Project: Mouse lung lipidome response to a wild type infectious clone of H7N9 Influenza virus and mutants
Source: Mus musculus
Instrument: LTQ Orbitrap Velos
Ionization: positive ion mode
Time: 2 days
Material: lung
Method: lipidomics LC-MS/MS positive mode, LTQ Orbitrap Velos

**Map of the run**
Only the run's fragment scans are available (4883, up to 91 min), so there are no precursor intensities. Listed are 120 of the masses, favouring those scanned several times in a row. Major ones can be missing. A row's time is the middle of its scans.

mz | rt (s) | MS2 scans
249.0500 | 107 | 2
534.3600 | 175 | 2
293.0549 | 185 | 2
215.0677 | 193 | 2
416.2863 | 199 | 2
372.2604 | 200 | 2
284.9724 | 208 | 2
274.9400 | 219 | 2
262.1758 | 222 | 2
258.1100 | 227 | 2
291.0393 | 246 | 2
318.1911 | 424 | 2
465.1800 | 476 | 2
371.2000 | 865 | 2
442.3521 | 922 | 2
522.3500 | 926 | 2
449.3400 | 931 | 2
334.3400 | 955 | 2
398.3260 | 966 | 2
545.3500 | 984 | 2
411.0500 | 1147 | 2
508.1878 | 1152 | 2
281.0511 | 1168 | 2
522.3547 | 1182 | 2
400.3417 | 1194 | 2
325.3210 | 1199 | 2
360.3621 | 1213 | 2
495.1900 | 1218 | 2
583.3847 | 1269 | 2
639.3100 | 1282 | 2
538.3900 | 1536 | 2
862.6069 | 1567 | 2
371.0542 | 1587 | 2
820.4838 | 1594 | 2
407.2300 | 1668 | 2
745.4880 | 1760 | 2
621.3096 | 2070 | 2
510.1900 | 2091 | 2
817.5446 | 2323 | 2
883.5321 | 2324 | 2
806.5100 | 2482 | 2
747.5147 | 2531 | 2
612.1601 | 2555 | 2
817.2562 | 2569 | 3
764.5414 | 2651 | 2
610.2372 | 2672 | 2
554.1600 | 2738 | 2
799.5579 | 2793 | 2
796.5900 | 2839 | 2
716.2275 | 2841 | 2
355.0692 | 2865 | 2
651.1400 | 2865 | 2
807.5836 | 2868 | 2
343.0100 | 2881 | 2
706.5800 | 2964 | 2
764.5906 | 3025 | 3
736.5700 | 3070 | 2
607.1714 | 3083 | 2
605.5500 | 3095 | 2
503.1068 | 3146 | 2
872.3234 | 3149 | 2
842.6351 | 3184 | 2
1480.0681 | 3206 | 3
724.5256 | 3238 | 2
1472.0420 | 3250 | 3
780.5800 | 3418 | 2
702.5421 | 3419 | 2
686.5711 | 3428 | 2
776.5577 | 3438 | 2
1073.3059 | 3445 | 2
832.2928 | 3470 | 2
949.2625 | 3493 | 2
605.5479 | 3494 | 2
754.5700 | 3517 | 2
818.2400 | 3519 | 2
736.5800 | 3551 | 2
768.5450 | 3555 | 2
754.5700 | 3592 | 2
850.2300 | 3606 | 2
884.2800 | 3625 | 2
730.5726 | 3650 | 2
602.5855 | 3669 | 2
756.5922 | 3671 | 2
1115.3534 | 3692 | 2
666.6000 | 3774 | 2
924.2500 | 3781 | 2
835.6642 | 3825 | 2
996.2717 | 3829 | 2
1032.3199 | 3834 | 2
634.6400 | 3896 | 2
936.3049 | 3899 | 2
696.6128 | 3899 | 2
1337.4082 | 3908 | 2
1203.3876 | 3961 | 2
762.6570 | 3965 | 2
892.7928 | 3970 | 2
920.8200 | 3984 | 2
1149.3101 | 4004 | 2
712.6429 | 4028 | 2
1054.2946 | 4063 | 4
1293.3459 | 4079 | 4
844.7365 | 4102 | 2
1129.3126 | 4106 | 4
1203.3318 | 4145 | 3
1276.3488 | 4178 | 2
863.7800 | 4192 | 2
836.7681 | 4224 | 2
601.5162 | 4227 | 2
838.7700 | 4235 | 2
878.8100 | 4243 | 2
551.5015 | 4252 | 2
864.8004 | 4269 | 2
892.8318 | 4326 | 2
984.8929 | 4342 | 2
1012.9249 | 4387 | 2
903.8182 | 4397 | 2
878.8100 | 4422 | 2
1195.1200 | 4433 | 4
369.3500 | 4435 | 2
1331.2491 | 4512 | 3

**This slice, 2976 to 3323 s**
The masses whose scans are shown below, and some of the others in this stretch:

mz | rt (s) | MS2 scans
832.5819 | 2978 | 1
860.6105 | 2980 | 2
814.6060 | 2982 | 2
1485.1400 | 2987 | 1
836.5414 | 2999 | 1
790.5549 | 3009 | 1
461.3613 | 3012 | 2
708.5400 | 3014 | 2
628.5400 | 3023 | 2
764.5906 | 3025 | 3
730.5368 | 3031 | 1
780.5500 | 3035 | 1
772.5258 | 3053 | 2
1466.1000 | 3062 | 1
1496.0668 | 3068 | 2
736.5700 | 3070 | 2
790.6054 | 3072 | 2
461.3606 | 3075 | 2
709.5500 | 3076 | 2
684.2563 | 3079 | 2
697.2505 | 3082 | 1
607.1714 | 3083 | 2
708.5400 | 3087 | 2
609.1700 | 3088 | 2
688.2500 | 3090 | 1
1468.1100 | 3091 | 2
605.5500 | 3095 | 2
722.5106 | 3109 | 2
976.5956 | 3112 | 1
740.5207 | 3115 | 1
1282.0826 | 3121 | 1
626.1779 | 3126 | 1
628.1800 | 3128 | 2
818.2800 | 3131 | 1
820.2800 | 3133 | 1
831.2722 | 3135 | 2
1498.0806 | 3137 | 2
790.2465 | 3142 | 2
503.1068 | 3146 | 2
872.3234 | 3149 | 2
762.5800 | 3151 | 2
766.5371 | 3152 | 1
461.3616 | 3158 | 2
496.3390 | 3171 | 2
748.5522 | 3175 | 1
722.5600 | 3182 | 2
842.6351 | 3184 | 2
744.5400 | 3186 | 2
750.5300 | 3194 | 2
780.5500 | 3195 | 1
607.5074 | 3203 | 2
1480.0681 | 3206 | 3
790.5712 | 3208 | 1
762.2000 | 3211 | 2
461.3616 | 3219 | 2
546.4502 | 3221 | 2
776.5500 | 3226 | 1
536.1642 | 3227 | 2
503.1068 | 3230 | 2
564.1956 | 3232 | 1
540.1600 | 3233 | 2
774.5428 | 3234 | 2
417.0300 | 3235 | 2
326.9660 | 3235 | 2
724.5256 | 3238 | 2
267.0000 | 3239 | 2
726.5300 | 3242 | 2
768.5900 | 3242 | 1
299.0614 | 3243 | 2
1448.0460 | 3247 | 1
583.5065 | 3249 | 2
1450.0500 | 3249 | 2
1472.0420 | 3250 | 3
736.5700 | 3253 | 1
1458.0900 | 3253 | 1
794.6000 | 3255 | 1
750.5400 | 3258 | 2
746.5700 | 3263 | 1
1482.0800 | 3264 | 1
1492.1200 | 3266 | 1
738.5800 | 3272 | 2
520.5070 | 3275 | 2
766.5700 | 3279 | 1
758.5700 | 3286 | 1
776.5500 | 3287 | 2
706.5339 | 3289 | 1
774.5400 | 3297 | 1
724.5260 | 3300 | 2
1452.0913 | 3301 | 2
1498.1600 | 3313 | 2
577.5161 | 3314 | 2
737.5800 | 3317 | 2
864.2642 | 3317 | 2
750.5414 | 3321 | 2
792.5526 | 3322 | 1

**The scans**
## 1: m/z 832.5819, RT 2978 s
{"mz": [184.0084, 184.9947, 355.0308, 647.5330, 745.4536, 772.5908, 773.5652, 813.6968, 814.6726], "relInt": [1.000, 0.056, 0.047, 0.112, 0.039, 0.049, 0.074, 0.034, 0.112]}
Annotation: Ion formula probably C48H83NO8P+. A better scan would help confirm this.

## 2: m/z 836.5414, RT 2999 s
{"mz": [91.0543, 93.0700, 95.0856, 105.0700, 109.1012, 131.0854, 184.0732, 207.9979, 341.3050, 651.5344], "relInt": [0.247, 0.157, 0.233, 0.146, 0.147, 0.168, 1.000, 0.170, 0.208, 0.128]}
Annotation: Ion C46H79NO10P+, likely [M+H]+ of C46H78NO10P; structure open. Estimated probability 0.95.
Peak assignments:
- m/z 91.0543 C7H7+
- m/z 93.0700 C7H9+
- m/z 95.0856 C7H11+
- m/z 105.0700 C8H9+
- m/z 109.1012 C8H13+
- m/z 131.0854 C10H11+
- m/z 184.0732 C5H15NO4P+
- m/z 341.3050 C21H41O3+

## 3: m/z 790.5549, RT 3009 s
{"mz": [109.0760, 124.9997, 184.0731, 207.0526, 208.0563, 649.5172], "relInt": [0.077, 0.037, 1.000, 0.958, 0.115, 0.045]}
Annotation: Ion formula probably C40H82NNaO10P+. This ion alone may not settle the call. Estimated probability 0.56.
Peak assignments:
- m/z 207.0526 C10H9NO4+•
- m/z 649.5172 C36H74O7P+

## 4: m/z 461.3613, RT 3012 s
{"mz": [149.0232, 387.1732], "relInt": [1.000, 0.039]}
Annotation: Ion C29H49O4+, likely [M+H]+ of C29H48O4; structure open. Estimated probability 0.91.
Peak assignments:
- m/z 149.0232 C8H5O3+
Ranked candidates for C29H48O4 [M+H]+:
- 0.16 1-O-decyl 2-O-undecyl benzene-1,2-dicarboxylate, CCCCCCCCCCCOC(=O)c1ccccc1C(=O)OCCCCCCCCCC
- 0.10 2-henicosoxycarbonylbenzoic acid, CCCCCCCCCCCCCCCCCCCCCOC(=O)c1ccccc1C(=O)O
- 0.03 2-O-heptan-2-yl 1-O-tetradecyl benzene-1,2-dicarboxylate, CCCCCCCCCCCCCCOC(=O)c1ccccc1C(=O)OC(C)CCCCC
- 0.71 none of these

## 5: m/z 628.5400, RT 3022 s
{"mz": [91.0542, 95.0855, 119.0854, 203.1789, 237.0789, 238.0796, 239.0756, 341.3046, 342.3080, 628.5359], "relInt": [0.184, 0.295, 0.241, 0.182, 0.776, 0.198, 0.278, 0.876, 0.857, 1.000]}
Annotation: Small ions: 119.0854 C9H11+, 95.0855 C7H11+, 91.0542 C7H7+. Possible markers: 91.0542 (benzyl or tropylium).

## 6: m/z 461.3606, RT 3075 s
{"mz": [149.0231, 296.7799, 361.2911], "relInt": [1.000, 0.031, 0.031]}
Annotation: Ion C29H49O4+, likely [M+H]+ of C29H48O4; structure open. Estimated probability 0.88. Class: Benzene and substituted derivatives. A better scan would help confirm this.
Peak assignments:
- m/z 149.0231 C8H5O3+
Ranked candidates for C29H48O4 [M+H]+:
- 0.20 1-O-decyl 2-O-undecyl benzene-1,2-dicarboxylate, CCCCCCCCCCCOC(=O)c1ccccc1C(=O)OCCCCCCCCCC
- 0.03 CCCCCCCCCCCCCCOC(=O)c1ccccc1C(=O)OC(C(C)C)C(C)C
- 0.03 2-O-heptan-2-yl 1-O-tetradecyl benzene-1,2-dicarboxylate, CCCCCCCCCCCCCCOC(=O)c1ccccc1C(=O)OC(C)CCCCC
- 0.74 none of these

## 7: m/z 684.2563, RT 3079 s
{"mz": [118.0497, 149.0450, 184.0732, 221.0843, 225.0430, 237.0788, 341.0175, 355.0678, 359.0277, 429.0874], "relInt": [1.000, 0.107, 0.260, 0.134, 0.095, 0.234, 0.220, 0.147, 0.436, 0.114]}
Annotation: Reads as siloxane background ion. Estimated probability 0.95.

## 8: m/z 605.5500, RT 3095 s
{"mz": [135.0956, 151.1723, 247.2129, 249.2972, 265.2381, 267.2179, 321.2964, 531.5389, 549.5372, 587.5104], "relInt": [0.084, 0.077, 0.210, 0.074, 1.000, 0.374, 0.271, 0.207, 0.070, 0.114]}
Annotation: Ion formula probably C39H73O4+. A better scan would help confirm this.

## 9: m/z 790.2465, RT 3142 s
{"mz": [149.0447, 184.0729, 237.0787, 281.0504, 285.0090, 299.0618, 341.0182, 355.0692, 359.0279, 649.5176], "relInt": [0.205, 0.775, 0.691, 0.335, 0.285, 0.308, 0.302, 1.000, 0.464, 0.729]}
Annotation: Not annotated.

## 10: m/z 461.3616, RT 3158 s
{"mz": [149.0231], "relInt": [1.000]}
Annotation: Ion formula probably C29H49O4+. Estimated probability 0.77.
Peak assignments:
- m/z 149.0231 C8H5O3+
Ranked candidates for C29H48O4 [M+H]+:
- 0.22 1-O-decyl 2-O-undecyl benzene-1,2-dicarboxylate, CCCCCCCCCCCOC(=O)c1ccccc1C(=O)OCCCCCCCCCC
- 0.07 1-O-decyl 2-O-(9-methyldecyl) benzene-1,2-dicarboxylate, CCCCCCCCCCOC(=O)c1ccccc1C(=O)OCCCCCCCCC(C)C
- 0.05 1-O-hexadecyl 2-O-(3-methylbutyl) benzene-1,2-dicarboxylate, CCCCCCCCCCCCCCCCOC(=O)c1ccccc1C(=O)OCCC(C)C
- 0.04 2-O-(8-methylnonyl) 1-O-undecyl benzene-1,2-dicarboxylate, CCCCCCCCCCCOC(=O)c1ccccc1C(=O)OCCCCCCCC(C)C
- 0.03 CCCCCCCCCCCCCCCOC(=O)c1ccccc1C(=O)OC(CC)C(C)C
- 0.59 none of these

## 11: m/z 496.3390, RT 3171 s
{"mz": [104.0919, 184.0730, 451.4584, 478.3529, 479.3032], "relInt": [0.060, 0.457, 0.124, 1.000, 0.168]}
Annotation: Ion formula probably C24H51NO7P+. Some main peaks are unassigned, so the spectrum may be mixed.

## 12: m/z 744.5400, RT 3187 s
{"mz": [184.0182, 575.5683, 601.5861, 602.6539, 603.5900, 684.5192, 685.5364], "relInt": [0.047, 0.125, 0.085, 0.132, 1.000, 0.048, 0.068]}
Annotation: Ion formula probably C41H77NO8P+. The selected precursor is its M+2 isotope peak.

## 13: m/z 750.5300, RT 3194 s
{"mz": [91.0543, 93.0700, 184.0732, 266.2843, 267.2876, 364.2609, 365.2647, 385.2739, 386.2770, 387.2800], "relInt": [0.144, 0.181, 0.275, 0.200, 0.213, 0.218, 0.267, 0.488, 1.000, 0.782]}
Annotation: Small ions: 93.0700 C7H9+, 91.0543 C7H7+.

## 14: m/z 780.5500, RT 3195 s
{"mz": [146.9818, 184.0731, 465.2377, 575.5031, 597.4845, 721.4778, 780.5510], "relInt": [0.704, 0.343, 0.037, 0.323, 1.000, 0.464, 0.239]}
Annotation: Ion C42H80NNaO8P+, likely [M+Na]+ of C42H80NO8P; structure open. Estimated probability 0.96.
Peak assignments:
- m/z 146.9818 C2H5NaO4P+
- m/z 721.4778 C39H71NaO8P+ (C3H9N lost)
- m/z 780.5510 C42H80NNaO8P+ (precursor)

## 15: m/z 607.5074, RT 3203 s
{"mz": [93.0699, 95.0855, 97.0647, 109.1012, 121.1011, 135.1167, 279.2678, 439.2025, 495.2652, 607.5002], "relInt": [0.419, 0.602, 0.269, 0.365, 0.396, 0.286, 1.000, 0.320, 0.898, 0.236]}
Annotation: Small ions: 135.1167 C10H15+, 121.1011 C9H13+, 109.1012 C8H13+, 97.0647 C6H9O+, 95.0855 C7H11+, 93.0699 C7H9+.

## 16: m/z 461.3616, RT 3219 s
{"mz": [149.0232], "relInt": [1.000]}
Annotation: Ion C29H49O4+, likely [M+H]+ of C29H48O4; structure open. Estimated probability 0.90. Class: Benzene and substituted derivatives.
Peak assignments:
- m/z 149.0232 C8H5O3+
Ranked candidates for C29H48O4 [M+H]+:
- 0.16 1-O-decyl 2-O-undecyl benzene-1,2-dicarboxylate, CCCCCCCCCCCOC(=O)c1ccccc1C(=O)OCCCCCCCCCC
- 0.10 2-henicosoxycarbonylbenzoic acid, CCCCCCCCCCCCCCCCCCCCCOC(=O)c1ccccc1C(=O)O
- 0.03 2-O-heptan-2-yl 1-O-tetradecyl benzene-1,2-dicarboxylate, CCCCCCCCCCCCCCOC(=O)c1ccccc1C(=O)OC(C)CCCCC
- 0.71 none of these

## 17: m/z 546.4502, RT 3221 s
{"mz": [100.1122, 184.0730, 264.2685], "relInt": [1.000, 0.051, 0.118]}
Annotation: Ion formula probably C34H60NO4+. Estimated probability 0.64.
Peak assignments:
- m/z 100.1122 C6H14N+
- m/z 264.2685 C18H34N+

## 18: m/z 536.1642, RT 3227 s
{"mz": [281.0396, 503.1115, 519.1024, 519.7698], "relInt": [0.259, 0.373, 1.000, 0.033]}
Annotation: Reads as siloxane background ion. A better scan would help confirm this. Estimated probability 0.93.

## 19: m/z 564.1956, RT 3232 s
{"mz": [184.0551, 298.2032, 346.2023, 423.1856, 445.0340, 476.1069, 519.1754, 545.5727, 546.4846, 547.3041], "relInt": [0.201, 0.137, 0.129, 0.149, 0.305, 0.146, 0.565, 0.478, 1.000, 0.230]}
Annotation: Losses from the precursor: CH3NO to 519.1754.

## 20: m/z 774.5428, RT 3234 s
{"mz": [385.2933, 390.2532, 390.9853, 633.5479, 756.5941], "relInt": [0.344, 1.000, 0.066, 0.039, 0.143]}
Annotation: The ion is C45H77NO7P+. A better scan would help confirm this. Estimated probability 0.97.

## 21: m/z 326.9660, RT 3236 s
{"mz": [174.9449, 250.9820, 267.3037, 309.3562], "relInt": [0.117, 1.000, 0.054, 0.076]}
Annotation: Candidate ion formulas, none certain: C10H9FKN2O3S2+ 0.51. Top candidate: [M+K]+ of C10H9FN2O3S2.

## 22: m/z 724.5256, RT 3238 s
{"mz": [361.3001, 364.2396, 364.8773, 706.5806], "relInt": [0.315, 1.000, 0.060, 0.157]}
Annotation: Ion formula probably C41H75NO7P+. Estimated probability 0.85.

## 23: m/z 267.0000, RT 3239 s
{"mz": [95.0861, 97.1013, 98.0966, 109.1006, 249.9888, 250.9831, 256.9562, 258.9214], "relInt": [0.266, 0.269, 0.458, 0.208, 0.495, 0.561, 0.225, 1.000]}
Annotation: No annotation.

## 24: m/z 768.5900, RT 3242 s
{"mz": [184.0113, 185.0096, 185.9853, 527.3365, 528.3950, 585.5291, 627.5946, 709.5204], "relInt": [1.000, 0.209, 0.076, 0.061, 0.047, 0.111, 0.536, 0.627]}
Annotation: Ion formula probably C44H83NO7P+. A better scan would help confirm this.

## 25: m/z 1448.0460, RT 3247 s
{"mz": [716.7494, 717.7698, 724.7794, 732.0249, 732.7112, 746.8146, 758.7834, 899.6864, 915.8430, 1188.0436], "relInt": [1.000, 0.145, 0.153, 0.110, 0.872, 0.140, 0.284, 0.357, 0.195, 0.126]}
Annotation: Ion formula probably C82H149N2O14P2+. This ion alone may not settle the call. Some main peaks are unassigned, so the spectrum may be mixed.

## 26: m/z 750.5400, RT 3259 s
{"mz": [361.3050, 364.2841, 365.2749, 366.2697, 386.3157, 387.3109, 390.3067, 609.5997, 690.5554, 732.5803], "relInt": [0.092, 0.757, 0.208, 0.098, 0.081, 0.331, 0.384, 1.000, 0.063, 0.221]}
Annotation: The ion is C43H77NO7P+. A better scan would help confirm this.

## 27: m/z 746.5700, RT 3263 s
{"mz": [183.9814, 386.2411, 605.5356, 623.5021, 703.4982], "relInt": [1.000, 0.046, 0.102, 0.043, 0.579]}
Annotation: Ion formula probably C41H81NO8P+. A better scan would help confirm this. Some main peaks are unassigned, so the spectrum may be mixed.

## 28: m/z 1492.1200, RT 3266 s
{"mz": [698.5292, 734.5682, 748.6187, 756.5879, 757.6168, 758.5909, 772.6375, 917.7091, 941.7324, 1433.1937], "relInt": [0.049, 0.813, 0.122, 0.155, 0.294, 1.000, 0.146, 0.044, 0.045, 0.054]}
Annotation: Ion formula probably C82H161N2O16P2+. This ion alone may not settle the call. Some main peaks are unassigned, so the spectrum may be mixed.

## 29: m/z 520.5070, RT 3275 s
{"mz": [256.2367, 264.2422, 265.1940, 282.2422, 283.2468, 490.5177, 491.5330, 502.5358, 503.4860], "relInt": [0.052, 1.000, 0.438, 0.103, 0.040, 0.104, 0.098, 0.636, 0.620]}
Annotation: The ion is C34H66NO2+. A better scan would help confirm this.

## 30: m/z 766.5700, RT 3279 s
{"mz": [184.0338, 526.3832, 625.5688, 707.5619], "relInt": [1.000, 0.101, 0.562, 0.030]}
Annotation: Ion formula probably C44H81NO7P+. A better scan would help confirm this. Some main peaks are unassigned, so the spectrum may be mixed.

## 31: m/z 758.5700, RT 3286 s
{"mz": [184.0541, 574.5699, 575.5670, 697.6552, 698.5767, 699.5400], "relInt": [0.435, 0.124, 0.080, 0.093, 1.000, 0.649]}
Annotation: Ion formula probably C42H81NO8P+. A better scan would help confirm this. Some main peaks are unassigned, so the spectrum may be mixed.

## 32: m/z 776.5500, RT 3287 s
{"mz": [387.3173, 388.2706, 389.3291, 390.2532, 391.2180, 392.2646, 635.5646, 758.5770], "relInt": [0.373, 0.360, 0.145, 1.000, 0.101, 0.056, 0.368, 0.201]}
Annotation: Ion formula probably C45H77NO7P+. The selected precursor is its M+2 isotope peak. Estimated probability 0.84.

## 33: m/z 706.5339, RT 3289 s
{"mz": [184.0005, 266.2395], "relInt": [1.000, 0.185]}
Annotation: Ion formula probably C38H77NO8P+. A better scan would help confirm this. Estimated probability 0.63.
Peak assignments:
- m/z 184.0005 C3H7NO6P+

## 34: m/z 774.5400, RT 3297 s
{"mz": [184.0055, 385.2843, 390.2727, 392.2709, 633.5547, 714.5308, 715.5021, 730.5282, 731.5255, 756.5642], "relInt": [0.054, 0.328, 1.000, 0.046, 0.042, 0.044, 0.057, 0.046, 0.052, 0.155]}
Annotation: Ion formula probably C45H77NO7P+. A better scan would help confirm this.

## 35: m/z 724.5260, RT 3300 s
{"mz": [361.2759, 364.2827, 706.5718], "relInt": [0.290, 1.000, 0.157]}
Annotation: Ion formula probably C41H75NO7P+.

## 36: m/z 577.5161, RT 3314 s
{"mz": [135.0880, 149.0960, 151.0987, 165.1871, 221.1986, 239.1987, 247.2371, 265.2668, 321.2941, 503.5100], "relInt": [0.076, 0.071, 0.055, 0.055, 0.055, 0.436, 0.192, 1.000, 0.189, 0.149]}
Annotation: The ion is C37H69O4+. A better scan would help confirm this.

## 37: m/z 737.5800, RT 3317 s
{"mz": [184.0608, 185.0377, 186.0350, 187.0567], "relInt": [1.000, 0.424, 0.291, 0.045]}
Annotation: Tentatively the lipid PE 34:0 (C39H78NO8P, [M+NH4]+). Estimated probability 0.56.
Peak assignments:
- m/z 184.0608 C8H10NO4+

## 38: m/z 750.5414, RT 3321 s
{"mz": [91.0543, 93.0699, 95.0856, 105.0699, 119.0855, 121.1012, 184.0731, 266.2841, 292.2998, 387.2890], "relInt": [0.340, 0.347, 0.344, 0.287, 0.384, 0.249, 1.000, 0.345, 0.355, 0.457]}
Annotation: The ion is C43H77NO7P+. Estimated probability 1.00.
Peak assignments:
- m/z 91.0543 C7H7+
- m/z 93.0699 C7H9+
- m/z 95.0856 C7H11+
- m/z 105.0699 C8H9+
- m/z 119.0855 C9H11+
- m/z 121.1012 C9H13+
- m/z 184.0731 C5H15NO4P+
- m/z 266.2841 C18H36N+
- m/z 292.2998 C20H38N+
- m/z 387.2890 C25H39O3+

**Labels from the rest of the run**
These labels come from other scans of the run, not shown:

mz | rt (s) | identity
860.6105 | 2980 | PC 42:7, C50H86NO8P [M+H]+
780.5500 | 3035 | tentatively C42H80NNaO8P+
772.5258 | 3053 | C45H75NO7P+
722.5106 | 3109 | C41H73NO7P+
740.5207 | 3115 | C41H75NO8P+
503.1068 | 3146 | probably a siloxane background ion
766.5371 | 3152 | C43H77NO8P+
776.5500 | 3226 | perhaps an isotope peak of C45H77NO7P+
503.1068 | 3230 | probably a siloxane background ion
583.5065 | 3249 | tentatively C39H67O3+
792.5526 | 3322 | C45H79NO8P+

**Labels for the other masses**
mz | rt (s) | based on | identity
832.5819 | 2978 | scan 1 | tentatively C48H83NO8P+
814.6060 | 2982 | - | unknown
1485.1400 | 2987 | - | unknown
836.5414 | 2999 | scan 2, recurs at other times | probably C46H78NO10P [M+H]+ (perhaps background, or a peak's tail)
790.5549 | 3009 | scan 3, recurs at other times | tentatively C40H82NNaO10P+ (perhaps background, or a peak's tail)
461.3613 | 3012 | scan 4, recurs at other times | probably C29H48O4 [M+H]+ (perhaps background, or a peak's tail)
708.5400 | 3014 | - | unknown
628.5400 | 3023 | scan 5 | unknown
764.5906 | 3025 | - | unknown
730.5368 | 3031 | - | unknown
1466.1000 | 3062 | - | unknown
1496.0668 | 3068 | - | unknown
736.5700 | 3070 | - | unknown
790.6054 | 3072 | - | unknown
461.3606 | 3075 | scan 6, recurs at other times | probably C29H48O4 [M+H]+ (perhaps background, or a peak's tail)
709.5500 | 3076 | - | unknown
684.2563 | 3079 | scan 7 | probably a siloxane background ion
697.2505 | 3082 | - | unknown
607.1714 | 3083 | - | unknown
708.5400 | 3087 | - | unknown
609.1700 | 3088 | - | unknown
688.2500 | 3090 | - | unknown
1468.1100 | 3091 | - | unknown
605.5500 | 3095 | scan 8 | tentatively C39H73O4+
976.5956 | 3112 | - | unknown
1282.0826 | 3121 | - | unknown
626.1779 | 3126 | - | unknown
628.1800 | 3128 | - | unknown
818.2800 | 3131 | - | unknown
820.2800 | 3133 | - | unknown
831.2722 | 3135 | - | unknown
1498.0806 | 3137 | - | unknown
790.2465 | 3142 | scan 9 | unknown
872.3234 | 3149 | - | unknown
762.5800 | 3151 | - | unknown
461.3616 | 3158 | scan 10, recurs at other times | tentatively C29H49O4+ (perhaps background, or a peak's tail)
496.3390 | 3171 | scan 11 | tentatively C24H51NO7P+ (the spectrum may be mixed)
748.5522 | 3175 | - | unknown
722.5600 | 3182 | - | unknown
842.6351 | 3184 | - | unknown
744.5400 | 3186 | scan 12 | perhaps an isotope peak of C41H77NO8P+
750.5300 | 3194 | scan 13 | unknown
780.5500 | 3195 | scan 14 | probably C42H80NO8P [M+Na]+
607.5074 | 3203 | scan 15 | unknown
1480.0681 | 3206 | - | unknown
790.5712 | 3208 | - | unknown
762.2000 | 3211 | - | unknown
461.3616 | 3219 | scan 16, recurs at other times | probably C29H48O4 [M+H]+ (perhaps background, or a peak's tail)
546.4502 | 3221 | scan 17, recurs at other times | tentatively C34H60NO4+ (perhaps background, or a peak's tail)
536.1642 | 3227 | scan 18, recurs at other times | probably a siloxane background ion (perhaps background, or a peak's tail)
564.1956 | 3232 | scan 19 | unknown
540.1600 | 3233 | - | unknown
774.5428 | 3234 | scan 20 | probably C45H77NO7P+
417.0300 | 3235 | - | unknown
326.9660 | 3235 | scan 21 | unknown
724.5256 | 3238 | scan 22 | tentatively C41H75NO7P+
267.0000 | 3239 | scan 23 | unknown
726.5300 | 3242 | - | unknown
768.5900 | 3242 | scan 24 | tentatively C44H83NO7P+
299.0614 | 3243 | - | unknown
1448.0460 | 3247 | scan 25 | tentatively C82H149N2O14P2+ (the spectrum may be mixed)
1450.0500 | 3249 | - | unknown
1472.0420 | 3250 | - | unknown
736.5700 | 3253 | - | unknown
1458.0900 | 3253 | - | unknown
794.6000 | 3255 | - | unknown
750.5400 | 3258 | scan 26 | probably C43H77NO7P+
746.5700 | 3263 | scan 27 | tentatively C41H81NO8P+ (the spectrum may be mixed)
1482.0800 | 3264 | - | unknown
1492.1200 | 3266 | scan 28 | tentatively C82H161N2O16P2+ (the spectrum may be mixed)
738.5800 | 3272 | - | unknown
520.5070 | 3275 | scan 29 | probably C34H66NO2+
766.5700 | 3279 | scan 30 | tentatively C44H81NO7P+ (the spectrum may be mixed)
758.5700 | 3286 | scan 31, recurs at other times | tentatively C42H81NO8P+ (the spectrum may be mixed) (perhaps background, or a peak's tail)
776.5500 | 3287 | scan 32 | perhaps an isotope peak of C45H77NO7P+
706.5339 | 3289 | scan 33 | tentatively C38H77NO8P+
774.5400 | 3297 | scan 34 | tentatively C45H77NO7P+
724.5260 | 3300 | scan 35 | tentatively C41H75NO7P+
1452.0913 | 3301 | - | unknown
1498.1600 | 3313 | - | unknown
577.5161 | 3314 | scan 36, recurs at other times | probably C37H69O4+ (perhaps background, or a peak's tail)
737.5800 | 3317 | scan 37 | tentatively PE 34:0, C39H78NO8P [M+NH4]+
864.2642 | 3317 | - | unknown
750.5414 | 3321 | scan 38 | C43H77NO7P+